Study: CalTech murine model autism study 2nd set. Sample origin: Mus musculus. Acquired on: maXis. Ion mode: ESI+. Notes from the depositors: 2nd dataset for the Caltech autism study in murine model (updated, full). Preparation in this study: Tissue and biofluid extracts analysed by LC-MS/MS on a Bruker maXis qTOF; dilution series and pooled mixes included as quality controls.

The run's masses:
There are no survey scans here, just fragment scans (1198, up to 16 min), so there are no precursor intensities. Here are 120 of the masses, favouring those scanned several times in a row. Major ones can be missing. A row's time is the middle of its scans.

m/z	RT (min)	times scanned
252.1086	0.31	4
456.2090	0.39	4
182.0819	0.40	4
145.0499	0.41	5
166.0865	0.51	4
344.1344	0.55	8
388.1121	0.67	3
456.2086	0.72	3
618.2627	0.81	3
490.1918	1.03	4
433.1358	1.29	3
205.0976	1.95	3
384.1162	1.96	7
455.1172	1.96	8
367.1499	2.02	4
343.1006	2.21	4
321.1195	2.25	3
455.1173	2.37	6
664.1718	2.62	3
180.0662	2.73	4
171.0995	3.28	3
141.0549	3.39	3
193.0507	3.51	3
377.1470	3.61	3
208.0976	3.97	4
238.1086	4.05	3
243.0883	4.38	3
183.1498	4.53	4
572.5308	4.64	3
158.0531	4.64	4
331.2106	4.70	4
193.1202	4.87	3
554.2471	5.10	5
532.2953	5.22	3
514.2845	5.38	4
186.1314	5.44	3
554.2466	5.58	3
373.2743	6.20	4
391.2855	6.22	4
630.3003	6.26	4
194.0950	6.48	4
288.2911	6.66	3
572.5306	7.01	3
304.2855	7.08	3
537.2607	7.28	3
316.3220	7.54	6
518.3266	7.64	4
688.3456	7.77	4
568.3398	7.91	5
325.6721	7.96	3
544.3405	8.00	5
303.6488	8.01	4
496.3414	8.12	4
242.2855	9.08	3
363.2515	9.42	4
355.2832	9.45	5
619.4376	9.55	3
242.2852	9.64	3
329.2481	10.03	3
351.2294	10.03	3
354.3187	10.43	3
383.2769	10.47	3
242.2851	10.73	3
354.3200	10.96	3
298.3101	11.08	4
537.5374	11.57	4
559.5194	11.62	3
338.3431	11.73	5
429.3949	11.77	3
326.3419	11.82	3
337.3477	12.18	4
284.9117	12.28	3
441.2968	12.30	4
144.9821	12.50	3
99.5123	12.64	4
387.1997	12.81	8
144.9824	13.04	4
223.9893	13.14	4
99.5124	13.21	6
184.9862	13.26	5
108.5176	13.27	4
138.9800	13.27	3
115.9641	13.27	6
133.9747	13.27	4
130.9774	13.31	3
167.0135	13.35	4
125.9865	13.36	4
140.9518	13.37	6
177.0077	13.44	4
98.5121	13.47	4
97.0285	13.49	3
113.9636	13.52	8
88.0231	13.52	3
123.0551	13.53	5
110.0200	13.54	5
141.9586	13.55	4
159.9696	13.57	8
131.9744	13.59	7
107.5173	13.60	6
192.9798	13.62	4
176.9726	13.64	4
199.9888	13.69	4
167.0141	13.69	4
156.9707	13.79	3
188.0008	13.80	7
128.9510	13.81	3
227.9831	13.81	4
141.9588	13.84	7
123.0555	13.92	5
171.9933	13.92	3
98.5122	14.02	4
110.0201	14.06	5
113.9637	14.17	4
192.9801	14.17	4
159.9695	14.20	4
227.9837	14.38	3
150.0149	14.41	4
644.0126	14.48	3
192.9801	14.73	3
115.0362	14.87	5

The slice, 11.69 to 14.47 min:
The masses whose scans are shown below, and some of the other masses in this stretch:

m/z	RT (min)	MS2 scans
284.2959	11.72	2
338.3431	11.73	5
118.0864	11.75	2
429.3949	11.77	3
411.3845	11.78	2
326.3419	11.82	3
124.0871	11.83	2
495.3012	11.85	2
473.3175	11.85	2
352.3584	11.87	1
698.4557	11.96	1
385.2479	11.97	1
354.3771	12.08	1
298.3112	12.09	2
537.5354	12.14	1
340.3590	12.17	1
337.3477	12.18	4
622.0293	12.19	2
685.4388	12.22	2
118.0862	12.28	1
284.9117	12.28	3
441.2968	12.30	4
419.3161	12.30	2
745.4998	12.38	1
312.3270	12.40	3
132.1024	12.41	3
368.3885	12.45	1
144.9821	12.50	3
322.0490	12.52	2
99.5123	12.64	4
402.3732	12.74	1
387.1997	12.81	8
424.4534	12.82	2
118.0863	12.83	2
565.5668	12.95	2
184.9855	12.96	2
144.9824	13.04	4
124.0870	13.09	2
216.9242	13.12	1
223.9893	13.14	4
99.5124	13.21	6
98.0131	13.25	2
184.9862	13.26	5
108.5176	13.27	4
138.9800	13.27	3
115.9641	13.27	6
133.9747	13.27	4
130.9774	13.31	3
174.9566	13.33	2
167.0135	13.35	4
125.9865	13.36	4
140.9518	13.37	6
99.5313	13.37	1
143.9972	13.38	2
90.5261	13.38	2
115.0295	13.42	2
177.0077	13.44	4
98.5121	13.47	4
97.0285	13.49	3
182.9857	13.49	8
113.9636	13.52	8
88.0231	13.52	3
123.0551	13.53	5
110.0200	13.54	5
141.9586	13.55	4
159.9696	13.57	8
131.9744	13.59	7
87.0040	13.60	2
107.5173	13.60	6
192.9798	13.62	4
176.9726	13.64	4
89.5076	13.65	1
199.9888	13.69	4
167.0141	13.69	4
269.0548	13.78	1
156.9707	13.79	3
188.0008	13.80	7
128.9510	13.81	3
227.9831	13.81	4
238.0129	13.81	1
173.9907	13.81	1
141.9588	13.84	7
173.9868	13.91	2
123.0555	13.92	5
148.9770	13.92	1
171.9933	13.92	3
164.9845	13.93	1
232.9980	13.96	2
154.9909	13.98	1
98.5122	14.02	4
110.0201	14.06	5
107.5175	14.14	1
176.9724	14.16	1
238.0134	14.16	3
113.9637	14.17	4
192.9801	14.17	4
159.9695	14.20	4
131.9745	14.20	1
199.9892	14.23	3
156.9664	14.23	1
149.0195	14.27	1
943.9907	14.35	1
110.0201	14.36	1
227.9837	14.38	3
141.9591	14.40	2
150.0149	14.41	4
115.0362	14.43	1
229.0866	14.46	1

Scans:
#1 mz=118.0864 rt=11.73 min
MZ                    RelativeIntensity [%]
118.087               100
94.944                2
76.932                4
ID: Ion formula probably C5H12NO2+.

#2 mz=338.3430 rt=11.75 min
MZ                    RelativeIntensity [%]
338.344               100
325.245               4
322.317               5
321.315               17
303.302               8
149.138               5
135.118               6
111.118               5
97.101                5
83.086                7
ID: Likely the lipid FA 22:1 amide (C22H43NO, [M+H]+). Confidence 0.89.
Fragment ions:
  338.344 precursor
  321.315 C22H41O+ (loss of NH3)
  135.118 C10H15+
  97.101 C7H13+
  83.086 C6H11+

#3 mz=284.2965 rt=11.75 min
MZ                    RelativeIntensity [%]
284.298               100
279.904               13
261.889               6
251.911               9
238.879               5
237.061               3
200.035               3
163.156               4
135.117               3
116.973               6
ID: Ion formula probably C18H38NO+. A better scan would help confirm this.

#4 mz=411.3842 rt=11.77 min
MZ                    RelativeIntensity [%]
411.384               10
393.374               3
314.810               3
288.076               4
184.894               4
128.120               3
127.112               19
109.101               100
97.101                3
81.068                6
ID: Ion formula probably C26H51O3+. A better scan would help confirm this. Confidence 0.89.
Ranked candidates for C26H50O3 [M+H]+:
  4-(oxolan-2-yl)butan-2-yl octadecanoate, CCCCCCCCCCCCCCCCCC(=O)OC(C)CCC1CCCO1, p=4%
  octanoyl octadecanoate, CCCCCCCCCCCCCCCCCC(=O)OC(=O)CCCCCCC, p=3%
  6-(oxiran-2-yl)hexyl octadecanoate, CCCCCCCCCCCCCCCCCC(=O)OCCCCCCC1CO1, p=3%
  something else, p=90%
Fragment ions:
  411.384 precursor
  127.112 C8H15O+
  109.101 C8H13+

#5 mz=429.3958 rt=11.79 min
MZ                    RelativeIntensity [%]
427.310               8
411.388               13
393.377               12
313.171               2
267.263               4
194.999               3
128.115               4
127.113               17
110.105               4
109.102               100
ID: Ion formula probably C26H53O4+. A better scan would help confirm this. Confidence 0.82.
Fragment ions:
  109.102 C8H13+

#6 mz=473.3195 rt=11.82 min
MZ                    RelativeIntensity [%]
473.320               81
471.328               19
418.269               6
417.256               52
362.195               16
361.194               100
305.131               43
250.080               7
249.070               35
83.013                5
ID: Likely formula C29H45O3P ([M+H]+, ion C29H46O3P+). Confidence 0.90.
Ranked candidates for C29H45O3P [M+H]+:
  CC(C)(C)c1ccc(OP(C)(=O)Oc2ccc(C(C)(C)C)cc2C(C)(C)C)c(C(C)(C)C)c1, p=25%
  bis(2,4-ditert-butylphenyl) methyl phosphite, COP(Oc1ccc(C(C)(C)C)cc1C(C)(C)C)Oc1ccc(C(C)(C)C)cc1C(C)(C)C, p=14%
  Cc1cc(C(C)(C)C)c(OP(O)Oc2ccc(C(C)(C)C)cc2C(C)(C)C)c(C(C)(C)C)c1, p=11%
  something else, p=50%
Fragment ions:
  473.320 precursor
  417.256 C25H38O3P+ (loss of C4H8)
  361.194 C21H30O3P+ (loss of C8H16)
  305.131 C17H22O3P+ (loss of C12H24)

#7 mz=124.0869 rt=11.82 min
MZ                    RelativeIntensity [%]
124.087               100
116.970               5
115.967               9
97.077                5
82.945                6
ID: Likely formula C6H9N3 ([M+H]+, ion C6H10N3+).

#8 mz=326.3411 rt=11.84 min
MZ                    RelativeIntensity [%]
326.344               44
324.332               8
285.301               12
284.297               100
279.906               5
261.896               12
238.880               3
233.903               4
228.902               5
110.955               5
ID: Ion formula probably C21H44NO+. Confidence 0.57.
Fragment ions:
  326.344 precursor
  284.297 C18H38NO+ (loss of C3H6)

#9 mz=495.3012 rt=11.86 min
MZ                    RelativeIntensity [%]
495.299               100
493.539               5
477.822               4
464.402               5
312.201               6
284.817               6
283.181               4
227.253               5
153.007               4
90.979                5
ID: Elutes with scan 6, and together they fit one molecule, C29H45O3P, as [M+H]+ there and [M+Na]+ here. The ion is then C29H45NaO3P+.

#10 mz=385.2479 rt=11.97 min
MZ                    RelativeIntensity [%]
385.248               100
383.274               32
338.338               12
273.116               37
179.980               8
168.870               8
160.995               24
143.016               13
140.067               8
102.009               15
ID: Ion formula probably C18H33N4O5+. This spectrum alone may not be enough to confirm it.

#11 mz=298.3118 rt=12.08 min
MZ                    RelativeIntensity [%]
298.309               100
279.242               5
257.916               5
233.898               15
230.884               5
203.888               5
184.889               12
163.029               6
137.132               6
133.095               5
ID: Ion formula probably C19H40NO+. A better scan would help confirm this.

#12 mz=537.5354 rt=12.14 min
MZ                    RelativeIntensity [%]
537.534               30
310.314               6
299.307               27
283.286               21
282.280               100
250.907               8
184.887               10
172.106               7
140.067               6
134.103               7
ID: Ion formula probably C34H69N2O2+. Confidence 0.58.
Ranked candidates for C34H68N2O2 [M+H]+:
  N-[2-(hexadecanoylamino)ethyl]hexadecanamide, CCCCCCCCCCCCCCCC(=O)NCCNC(=O)CCCCCCCCCCCCCCC, p=38%
  something else, p=62%
Fragment ions:
  537.534 precursor
  299.307 C18H39N2O+
  282.280 C18H36NO+

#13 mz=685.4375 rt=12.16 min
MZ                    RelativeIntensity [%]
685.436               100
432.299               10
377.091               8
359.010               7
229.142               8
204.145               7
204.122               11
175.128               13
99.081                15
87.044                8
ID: Ion formula probably C42H63NaO4P+. Another ion of the same compound would help confirm this.

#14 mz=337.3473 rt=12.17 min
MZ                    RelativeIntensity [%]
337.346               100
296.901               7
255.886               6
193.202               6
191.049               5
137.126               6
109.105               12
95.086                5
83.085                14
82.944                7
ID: Ion formula probably C23H45O+. Another ion of the same compound would help confirm this.

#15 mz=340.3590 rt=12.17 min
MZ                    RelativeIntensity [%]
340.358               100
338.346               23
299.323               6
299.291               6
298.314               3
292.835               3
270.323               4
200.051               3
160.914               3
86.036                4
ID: Ion formula probably C22H46NO+. A better scan would help confirm this.

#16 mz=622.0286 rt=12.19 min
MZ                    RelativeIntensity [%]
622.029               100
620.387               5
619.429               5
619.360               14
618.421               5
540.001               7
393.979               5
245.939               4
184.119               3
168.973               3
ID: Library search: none. No formula scored well.

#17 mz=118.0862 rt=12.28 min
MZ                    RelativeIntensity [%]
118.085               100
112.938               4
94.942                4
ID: Ion formula probably C5H12NO2+. A better scan would help confirm this.

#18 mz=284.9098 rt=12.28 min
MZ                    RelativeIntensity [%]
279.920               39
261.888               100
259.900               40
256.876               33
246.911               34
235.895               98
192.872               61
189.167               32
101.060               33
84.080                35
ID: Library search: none. No formula scored well. Low-mass fragments fit 84.080 C5H10N+.

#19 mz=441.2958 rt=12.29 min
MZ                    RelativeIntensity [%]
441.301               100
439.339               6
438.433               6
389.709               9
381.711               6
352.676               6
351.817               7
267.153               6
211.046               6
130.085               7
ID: Ion formula probably C26H42NaO4+. Another ion of the same compound would help confirm this.

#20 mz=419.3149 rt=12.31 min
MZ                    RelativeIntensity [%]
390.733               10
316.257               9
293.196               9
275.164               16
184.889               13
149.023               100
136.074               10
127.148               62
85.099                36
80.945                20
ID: Likely formula C26H42O4 ([M+H]+, ion C26H43O4+). Confidence 0.82.
Ranked candidates for C26H42O4 [M+H]+:
  Diisononyl phthalate, CC(C)CCCCCCOC(=O)c1ccccc1C(=O)OCCCCCCC(C)C, p=10%
  Bis(3,5,5-trimethylhexyl) phthalate, CC(CCOC(=O)c1ccccc1C(=O)OCCC(C)CC(C)(C)C)CC(C)(C)C, p=4%
  Di(2,6-dimethyl-4-heptyl) phthalate, CC(C)CC(CC(C)C)OC(=O)c1ccccc1C(=O)OC(CC(C)C)CC(C)C, p=3%
  Octyl decyl phthalate, CCCCCCCCCCOC(=O)c1ccccc1C(=O)OCCCCCCCC, p=3%
  Dinonyl phthalate, CCCCCCCCCOC(=O)c1ccccc1C(=O)OCCCCCCCCC, p=3%
  something else, p=77%
Fragment ions:
  275.164 C17H23O3+ (loss of C9H20O)
  149.023 C8H5O3+
  127.148 C9H19+

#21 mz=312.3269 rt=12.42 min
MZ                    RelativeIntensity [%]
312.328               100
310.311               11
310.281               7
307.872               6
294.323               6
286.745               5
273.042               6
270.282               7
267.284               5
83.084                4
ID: Ion formula probably C20H42NO+.

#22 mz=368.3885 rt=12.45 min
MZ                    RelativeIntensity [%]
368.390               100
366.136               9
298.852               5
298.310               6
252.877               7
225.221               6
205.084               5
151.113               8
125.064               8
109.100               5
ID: Ion formula probably C24H50NO+. A better scan would help confirm this.

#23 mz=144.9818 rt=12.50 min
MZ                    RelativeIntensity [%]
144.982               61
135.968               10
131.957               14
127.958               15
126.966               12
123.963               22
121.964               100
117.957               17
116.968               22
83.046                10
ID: Likely inorganic or metal-containing ion. Confidence 0.80.

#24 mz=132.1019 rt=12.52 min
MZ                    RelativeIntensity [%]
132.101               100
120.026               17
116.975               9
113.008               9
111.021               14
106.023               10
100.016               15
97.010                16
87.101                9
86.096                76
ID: Composition C6H14NO2+; not identified further. A better scan would help confirm this.

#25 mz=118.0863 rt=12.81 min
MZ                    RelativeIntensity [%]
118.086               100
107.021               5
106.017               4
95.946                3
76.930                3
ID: Composition C5H12NO2+; not identified further.

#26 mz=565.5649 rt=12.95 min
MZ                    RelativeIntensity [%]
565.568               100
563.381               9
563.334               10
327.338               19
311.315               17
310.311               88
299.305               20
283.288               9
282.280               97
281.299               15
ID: [M+H]+ of C36H72N2O2; a weak lead is N-[2-(hexadecanoylamino)ethyl]octadecanamide, CCCCCCCCCCCCCCCCCC(=O)NCCNC(=O)CCCCCCCCCCCCCCC or something close to it. Confidence 0.62. Likely class: Fatty Acyls.
Fragment ions:
  565.568 precursor
  327.338 C20H43N2O+
  310.311 C20H40NO+
  299.305 C18H39N2O+
  282.280 C18H36NO+

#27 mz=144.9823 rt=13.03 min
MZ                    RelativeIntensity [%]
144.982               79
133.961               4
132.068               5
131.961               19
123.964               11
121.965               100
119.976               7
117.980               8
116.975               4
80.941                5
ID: Likely inorganic or metal-containing ion. Confidence 0.80.

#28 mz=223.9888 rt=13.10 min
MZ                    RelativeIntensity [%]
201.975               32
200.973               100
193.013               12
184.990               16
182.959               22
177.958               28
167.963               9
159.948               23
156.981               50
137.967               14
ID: Likely inorganic or metal-containing ion. Confidence 0.80.

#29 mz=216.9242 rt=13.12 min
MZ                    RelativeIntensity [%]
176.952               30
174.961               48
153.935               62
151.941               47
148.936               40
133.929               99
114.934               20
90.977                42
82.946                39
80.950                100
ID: Probably not a sample metabolite as such: salt cluster ion, C2O2ClF3Na3+. A better scan would help confirm this. Confidence 0.95.

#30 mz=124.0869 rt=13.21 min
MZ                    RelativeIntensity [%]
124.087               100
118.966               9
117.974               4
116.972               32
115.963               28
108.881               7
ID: Likely formula C6H9N3 ([M+H]+, ion C6H10N3+).

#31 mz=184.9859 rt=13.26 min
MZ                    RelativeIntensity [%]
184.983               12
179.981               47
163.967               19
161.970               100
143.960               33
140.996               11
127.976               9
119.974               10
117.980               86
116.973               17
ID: Likely inorganic or metal-containing ion. Confidence 0.80.

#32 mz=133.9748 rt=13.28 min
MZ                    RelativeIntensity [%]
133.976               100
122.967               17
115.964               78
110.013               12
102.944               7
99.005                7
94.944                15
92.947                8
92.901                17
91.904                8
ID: Likely inorganic or metal-containing ion. A better scan would help confirm this. Confidence 0.78.

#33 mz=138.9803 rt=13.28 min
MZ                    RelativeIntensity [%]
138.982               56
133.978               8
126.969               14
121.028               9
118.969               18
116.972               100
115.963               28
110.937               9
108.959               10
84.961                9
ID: Likely inorganic or metal-containing ion. Confidence 0.80.

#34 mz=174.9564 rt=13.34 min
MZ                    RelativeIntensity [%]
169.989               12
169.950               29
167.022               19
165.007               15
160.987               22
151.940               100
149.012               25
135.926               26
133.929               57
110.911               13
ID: Likely inorganic or metal-containing ion. A better scan would help confirm this. Confidence 0.78.

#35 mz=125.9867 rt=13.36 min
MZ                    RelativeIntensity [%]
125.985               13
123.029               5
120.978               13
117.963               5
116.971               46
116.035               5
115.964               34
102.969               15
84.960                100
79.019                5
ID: Likely inorganic or metal-containing ion. Confidence 0.80.

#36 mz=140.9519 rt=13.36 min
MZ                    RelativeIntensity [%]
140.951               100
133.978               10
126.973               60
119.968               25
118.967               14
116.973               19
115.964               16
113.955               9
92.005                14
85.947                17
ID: Likely inorganic or metal-containing ion. A better scan would help confirm this. Confidence 0.74.

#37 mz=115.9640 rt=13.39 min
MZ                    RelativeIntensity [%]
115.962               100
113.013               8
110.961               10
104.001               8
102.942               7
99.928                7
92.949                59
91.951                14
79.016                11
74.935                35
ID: Likely inorganic or metal-containing ion. Confidence 0.80.

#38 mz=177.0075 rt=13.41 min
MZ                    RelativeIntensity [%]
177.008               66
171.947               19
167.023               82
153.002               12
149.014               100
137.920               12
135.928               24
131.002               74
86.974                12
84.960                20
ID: Likely metal adduct ion. A better scan would help confirm this. Confidence 0.95.

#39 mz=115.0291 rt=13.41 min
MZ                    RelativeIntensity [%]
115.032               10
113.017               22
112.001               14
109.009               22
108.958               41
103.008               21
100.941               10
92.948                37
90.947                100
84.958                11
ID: Likely inorganic or metal-containing ion. Confidence 0.80.

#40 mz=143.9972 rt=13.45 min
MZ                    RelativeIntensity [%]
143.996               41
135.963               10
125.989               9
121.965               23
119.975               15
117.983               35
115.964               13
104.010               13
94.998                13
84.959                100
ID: Likely inorganic or metal-containing ion. A better scan would help confirm this. Confidence 0.78.

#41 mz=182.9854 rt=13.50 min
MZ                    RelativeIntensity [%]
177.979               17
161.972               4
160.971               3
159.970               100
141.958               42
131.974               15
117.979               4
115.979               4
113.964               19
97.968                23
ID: Likely inorganic or metal-containing ion. Confidence 0.80.

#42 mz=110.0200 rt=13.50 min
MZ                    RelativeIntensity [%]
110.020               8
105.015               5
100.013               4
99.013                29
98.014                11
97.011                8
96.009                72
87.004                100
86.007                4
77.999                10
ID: Likely inorganic or metal-containing ion. A better scan would help confirm this. Confidence 0.72.

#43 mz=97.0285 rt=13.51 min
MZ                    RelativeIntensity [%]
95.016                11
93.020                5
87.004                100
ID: Ion formula probably C5H5O2+. A better scan would help confirm this. Much of the strong signal is not assigned to this ion.

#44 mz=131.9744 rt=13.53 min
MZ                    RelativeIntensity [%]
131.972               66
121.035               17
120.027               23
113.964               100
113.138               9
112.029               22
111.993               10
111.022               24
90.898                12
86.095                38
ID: Probably not a sample metabolite as such: iron adduct ion, FeC2H6NO2+. Confidence 0.96.

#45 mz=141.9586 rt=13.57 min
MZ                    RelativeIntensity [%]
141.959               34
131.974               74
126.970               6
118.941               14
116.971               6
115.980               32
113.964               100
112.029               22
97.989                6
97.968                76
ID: Likely inorganic or metal-containing ion. Confidence 0.80.

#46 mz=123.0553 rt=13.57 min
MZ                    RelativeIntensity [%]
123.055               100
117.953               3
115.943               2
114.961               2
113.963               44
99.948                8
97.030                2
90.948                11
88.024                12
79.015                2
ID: Ion formula probably C6H7N2O+.

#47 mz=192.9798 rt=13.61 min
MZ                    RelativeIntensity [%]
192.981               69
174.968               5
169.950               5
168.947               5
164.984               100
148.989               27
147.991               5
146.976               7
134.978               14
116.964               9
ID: Likely inorganic or metal-containing ion. A better scan would help confirm this. Confidence 0.78.

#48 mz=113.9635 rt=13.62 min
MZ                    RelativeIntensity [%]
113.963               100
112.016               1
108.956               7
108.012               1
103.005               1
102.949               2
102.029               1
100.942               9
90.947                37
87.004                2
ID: Likely inorganic or metal-containing ion. Confidence 0.80.

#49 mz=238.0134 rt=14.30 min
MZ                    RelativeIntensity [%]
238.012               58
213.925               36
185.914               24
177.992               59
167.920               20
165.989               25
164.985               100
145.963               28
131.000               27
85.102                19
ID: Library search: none. No formula scored well. Neutral losses: C2H4O2 to 177.992.

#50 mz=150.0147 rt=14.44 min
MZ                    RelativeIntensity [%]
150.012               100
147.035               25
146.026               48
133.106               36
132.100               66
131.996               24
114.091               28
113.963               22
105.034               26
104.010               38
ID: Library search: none. No formula scored well. Neutral losses: CH2O2 to 104.010.

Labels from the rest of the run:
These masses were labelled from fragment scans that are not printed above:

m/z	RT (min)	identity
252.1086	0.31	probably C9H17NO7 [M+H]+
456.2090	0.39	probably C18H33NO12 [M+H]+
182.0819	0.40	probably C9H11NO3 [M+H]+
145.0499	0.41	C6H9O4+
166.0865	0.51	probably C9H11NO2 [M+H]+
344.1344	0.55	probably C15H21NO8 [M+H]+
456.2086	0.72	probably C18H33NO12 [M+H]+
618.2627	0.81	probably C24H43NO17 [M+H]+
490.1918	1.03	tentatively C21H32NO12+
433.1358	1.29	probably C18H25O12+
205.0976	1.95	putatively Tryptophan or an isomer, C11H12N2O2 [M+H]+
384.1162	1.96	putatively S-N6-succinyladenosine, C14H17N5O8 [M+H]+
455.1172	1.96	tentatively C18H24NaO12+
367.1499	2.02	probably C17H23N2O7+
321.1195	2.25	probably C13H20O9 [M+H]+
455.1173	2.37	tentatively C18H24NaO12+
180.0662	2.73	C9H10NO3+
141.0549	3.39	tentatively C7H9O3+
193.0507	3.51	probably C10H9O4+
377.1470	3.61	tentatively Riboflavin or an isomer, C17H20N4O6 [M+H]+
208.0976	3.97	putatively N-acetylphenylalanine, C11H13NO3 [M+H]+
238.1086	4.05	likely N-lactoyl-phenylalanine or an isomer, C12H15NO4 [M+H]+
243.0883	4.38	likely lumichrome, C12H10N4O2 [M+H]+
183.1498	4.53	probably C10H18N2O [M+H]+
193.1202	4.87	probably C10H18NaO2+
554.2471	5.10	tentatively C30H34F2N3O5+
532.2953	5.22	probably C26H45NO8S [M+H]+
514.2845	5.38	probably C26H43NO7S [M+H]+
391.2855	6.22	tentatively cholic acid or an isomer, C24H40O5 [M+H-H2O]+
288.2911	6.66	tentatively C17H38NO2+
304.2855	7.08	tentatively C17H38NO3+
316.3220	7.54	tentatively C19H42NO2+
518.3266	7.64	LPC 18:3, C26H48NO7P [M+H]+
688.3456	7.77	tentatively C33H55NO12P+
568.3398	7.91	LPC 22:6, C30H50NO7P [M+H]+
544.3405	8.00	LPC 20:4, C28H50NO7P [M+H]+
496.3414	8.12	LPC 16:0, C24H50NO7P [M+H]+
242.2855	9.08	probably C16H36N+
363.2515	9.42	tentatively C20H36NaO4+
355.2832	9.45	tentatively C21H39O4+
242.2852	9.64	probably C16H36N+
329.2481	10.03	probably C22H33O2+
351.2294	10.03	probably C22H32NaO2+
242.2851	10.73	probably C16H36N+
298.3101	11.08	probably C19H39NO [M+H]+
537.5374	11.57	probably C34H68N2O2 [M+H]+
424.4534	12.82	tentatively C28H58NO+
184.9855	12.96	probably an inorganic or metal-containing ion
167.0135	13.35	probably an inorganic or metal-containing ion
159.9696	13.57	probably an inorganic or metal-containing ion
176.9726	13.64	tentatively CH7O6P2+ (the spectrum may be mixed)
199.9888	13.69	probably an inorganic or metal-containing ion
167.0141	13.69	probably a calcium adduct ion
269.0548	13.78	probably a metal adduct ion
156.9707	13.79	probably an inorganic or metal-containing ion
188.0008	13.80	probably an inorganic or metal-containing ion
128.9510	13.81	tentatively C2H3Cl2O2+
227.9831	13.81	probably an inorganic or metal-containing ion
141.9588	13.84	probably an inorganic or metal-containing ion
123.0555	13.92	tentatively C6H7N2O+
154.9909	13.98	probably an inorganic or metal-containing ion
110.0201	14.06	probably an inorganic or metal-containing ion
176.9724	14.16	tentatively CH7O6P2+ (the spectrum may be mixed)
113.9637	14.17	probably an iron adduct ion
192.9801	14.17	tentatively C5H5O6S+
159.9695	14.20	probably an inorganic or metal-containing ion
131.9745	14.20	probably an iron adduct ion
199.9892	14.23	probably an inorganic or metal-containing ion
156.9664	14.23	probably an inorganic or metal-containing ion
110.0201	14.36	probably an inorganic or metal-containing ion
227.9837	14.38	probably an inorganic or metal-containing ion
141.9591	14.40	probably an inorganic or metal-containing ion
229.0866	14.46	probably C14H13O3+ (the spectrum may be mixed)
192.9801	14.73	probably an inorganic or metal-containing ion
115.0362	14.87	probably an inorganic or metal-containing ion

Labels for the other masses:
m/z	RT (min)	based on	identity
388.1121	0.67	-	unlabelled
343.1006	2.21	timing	probably [M+Na]+ of the molecule that gives 321.1195 (C13H20O9)
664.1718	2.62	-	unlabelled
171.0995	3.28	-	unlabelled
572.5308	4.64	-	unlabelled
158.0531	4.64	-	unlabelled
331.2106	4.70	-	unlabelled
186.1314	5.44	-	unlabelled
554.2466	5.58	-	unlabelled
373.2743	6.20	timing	probably [M+H-2H2O]+ of the molecule that gives 391.2855 (tentatively cholic acid or an isomer)
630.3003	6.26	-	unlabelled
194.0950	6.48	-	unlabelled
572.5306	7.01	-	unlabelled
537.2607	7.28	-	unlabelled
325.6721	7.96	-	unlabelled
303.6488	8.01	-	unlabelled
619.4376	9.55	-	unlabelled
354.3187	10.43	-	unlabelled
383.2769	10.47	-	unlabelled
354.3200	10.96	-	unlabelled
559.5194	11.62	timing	probably [M+Na]+ of the molecule that gives 537.5374 (C34H68N2O2)
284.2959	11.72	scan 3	tentatively C18H38NO+
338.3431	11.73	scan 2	likely FA 22:1 amide, C22H43NO [M+H]+, usually a lab contaminant
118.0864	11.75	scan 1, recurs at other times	tentatively C5H12NO2+ (perhaps background, or a peak's tail)
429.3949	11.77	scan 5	tentatively C26H53O4+
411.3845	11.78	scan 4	tentatively C26H51O3+
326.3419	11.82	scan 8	tentatively C21H44NO+
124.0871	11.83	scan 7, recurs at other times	probably C6H9N3 [M+H]+ (perhaps background, or a peak's tail)
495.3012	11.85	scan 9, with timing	probably [M+Na]+ of the molecule that gives 473.3175 (C29H45O3P)
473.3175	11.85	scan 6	probably C29H45O3P [M+H]+
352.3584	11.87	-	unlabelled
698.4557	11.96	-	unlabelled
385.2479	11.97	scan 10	tentatively C18H33N4O5+
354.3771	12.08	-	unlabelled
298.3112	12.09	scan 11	tentatively C19H40NO+
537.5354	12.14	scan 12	tentatively C34H69N2O2+
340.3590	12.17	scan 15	tentatively C22H46NO+
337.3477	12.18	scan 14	tentatively C23H45O+
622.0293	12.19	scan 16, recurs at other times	unlabelled (perhaps background, or a peak's tail)
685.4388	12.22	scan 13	tentatively C42H63NaO4P+
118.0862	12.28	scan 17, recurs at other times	tentatively C5H12NO2+ (perhaps background, or a peak's tail)
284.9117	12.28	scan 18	unlabelled
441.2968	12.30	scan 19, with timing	probably [M+Na]+ of the molecule that gives 419.3161 (C26H42O4)
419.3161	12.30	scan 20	probably C26H42O4 [M+H]+
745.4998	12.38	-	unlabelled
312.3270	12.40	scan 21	tentatively C20H42NO+
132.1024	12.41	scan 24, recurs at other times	probably C6H14NO2+ (perhaps background, or a peak's tail)
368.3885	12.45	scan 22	tentatively C24H50NO+
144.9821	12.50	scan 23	probably an inorganic or metal-containing ion
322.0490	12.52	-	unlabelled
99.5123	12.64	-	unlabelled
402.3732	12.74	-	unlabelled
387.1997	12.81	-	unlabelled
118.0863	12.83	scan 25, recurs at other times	probably C5H12NO2+ (perhaps background, or a peak's tail)
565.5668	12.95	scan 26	tentatively N-[2-(hexadecanoylamino)ethyl]octadecanamide or an isomer, C36H72N2O2 [M+H]+, usually a lab contaminant
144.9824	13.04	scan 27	probably an inorganic or metal-containing ion
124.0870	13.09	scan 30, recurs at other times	probably C6H9N3 [M+H]+ (perhaps background, or a peak's tail)
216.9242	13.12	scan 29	probably a salt cluster ion
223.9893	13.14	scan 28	probably an inorganic or metal-containing ion
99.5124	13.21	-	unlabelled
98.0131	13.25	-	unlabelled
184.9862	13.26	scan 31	probably an inorganic or metal-containing ion
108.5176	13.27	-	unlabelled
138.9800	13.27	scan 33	probably an inorganic or metal-containing ion
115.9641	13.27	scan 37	probably an inorganic or metal-containing ion
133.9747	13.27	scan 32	probably an inorganic or metal-containing ion
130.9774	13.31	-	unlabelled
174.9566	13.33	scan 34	probably an inorganic or metal-containing ion
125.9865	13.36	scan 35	probably an inorganic or metal-containing ion
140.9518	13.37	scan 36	probably an inorganic or metal-containing ion
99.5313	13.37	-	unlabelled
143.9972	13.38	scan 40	probably an inorganic or metal-containing ion
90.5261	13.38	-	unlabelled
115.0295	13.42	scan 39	probably an inorganic or metal-containing ion
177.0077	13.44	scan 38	probably a metal adduct ion
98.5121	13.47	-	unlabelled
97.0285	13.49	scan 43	tentatively C5H5O2+ (the spectrum may be mixed)
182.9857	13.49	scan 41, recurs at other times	probably an inorganic or metal-containing ion (perhaps background, or a peak's tail)
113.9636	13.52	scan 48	probably an inorganic or metal-containing ion
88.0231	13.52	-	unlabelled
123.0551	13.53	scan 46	tentatively C6H7N2O+
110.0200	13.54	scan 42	probably an inorganic or metal-containing ion
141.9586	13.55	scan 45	probably an inorganic or metal-containing ion
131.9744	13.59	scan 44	probably an iron adduct ion
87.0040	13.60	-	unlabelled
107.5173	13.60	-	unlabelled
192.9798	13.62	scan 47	probably an inorganic or metal-containing ion
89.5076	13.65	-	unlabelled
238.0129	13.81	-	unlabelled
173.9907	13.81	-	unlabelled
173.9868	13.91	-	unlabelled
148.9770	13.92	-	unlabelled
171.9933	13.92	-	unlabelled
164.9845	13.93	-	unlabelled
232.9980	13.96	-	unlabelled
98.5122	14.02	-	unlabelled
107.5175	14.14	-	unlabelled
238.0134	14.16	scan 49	unlabelled
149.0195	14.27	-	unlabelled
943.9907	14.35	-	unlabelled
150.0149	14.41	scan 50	unlabelled
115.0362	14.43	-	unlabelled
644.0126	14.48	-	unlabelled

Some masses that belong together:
- At 2.25 min, 2 masses probably come from one molecule, C13H20O9: 321.1195 [M+H]+ and 343.1006 [M+Na]+.
- At 6.22 min, 2 masses probably come from one molecule, tentatively cholic acid or an isomer (C24H40O5): 391.2855 [M+H-H2O]+ and 373.2743 [M+H-2H2O]+.
- At 11.57 min, 2 masses probably come from one molecule, C34H68N2O2: 537.5374 [M+H]+ and 559.5194 [M+Na]+.
- At 11.85 min, 2 masses probably come from one molecule, C29H45O3P: 473.3175 [M+H]+ and 495.3012 [M+Na]+.
- At 12.30 min, 2 masses probably come from one molecule, C26H42O4: 419.3161 [M+H]+ and 441.2968 [M+Na]+.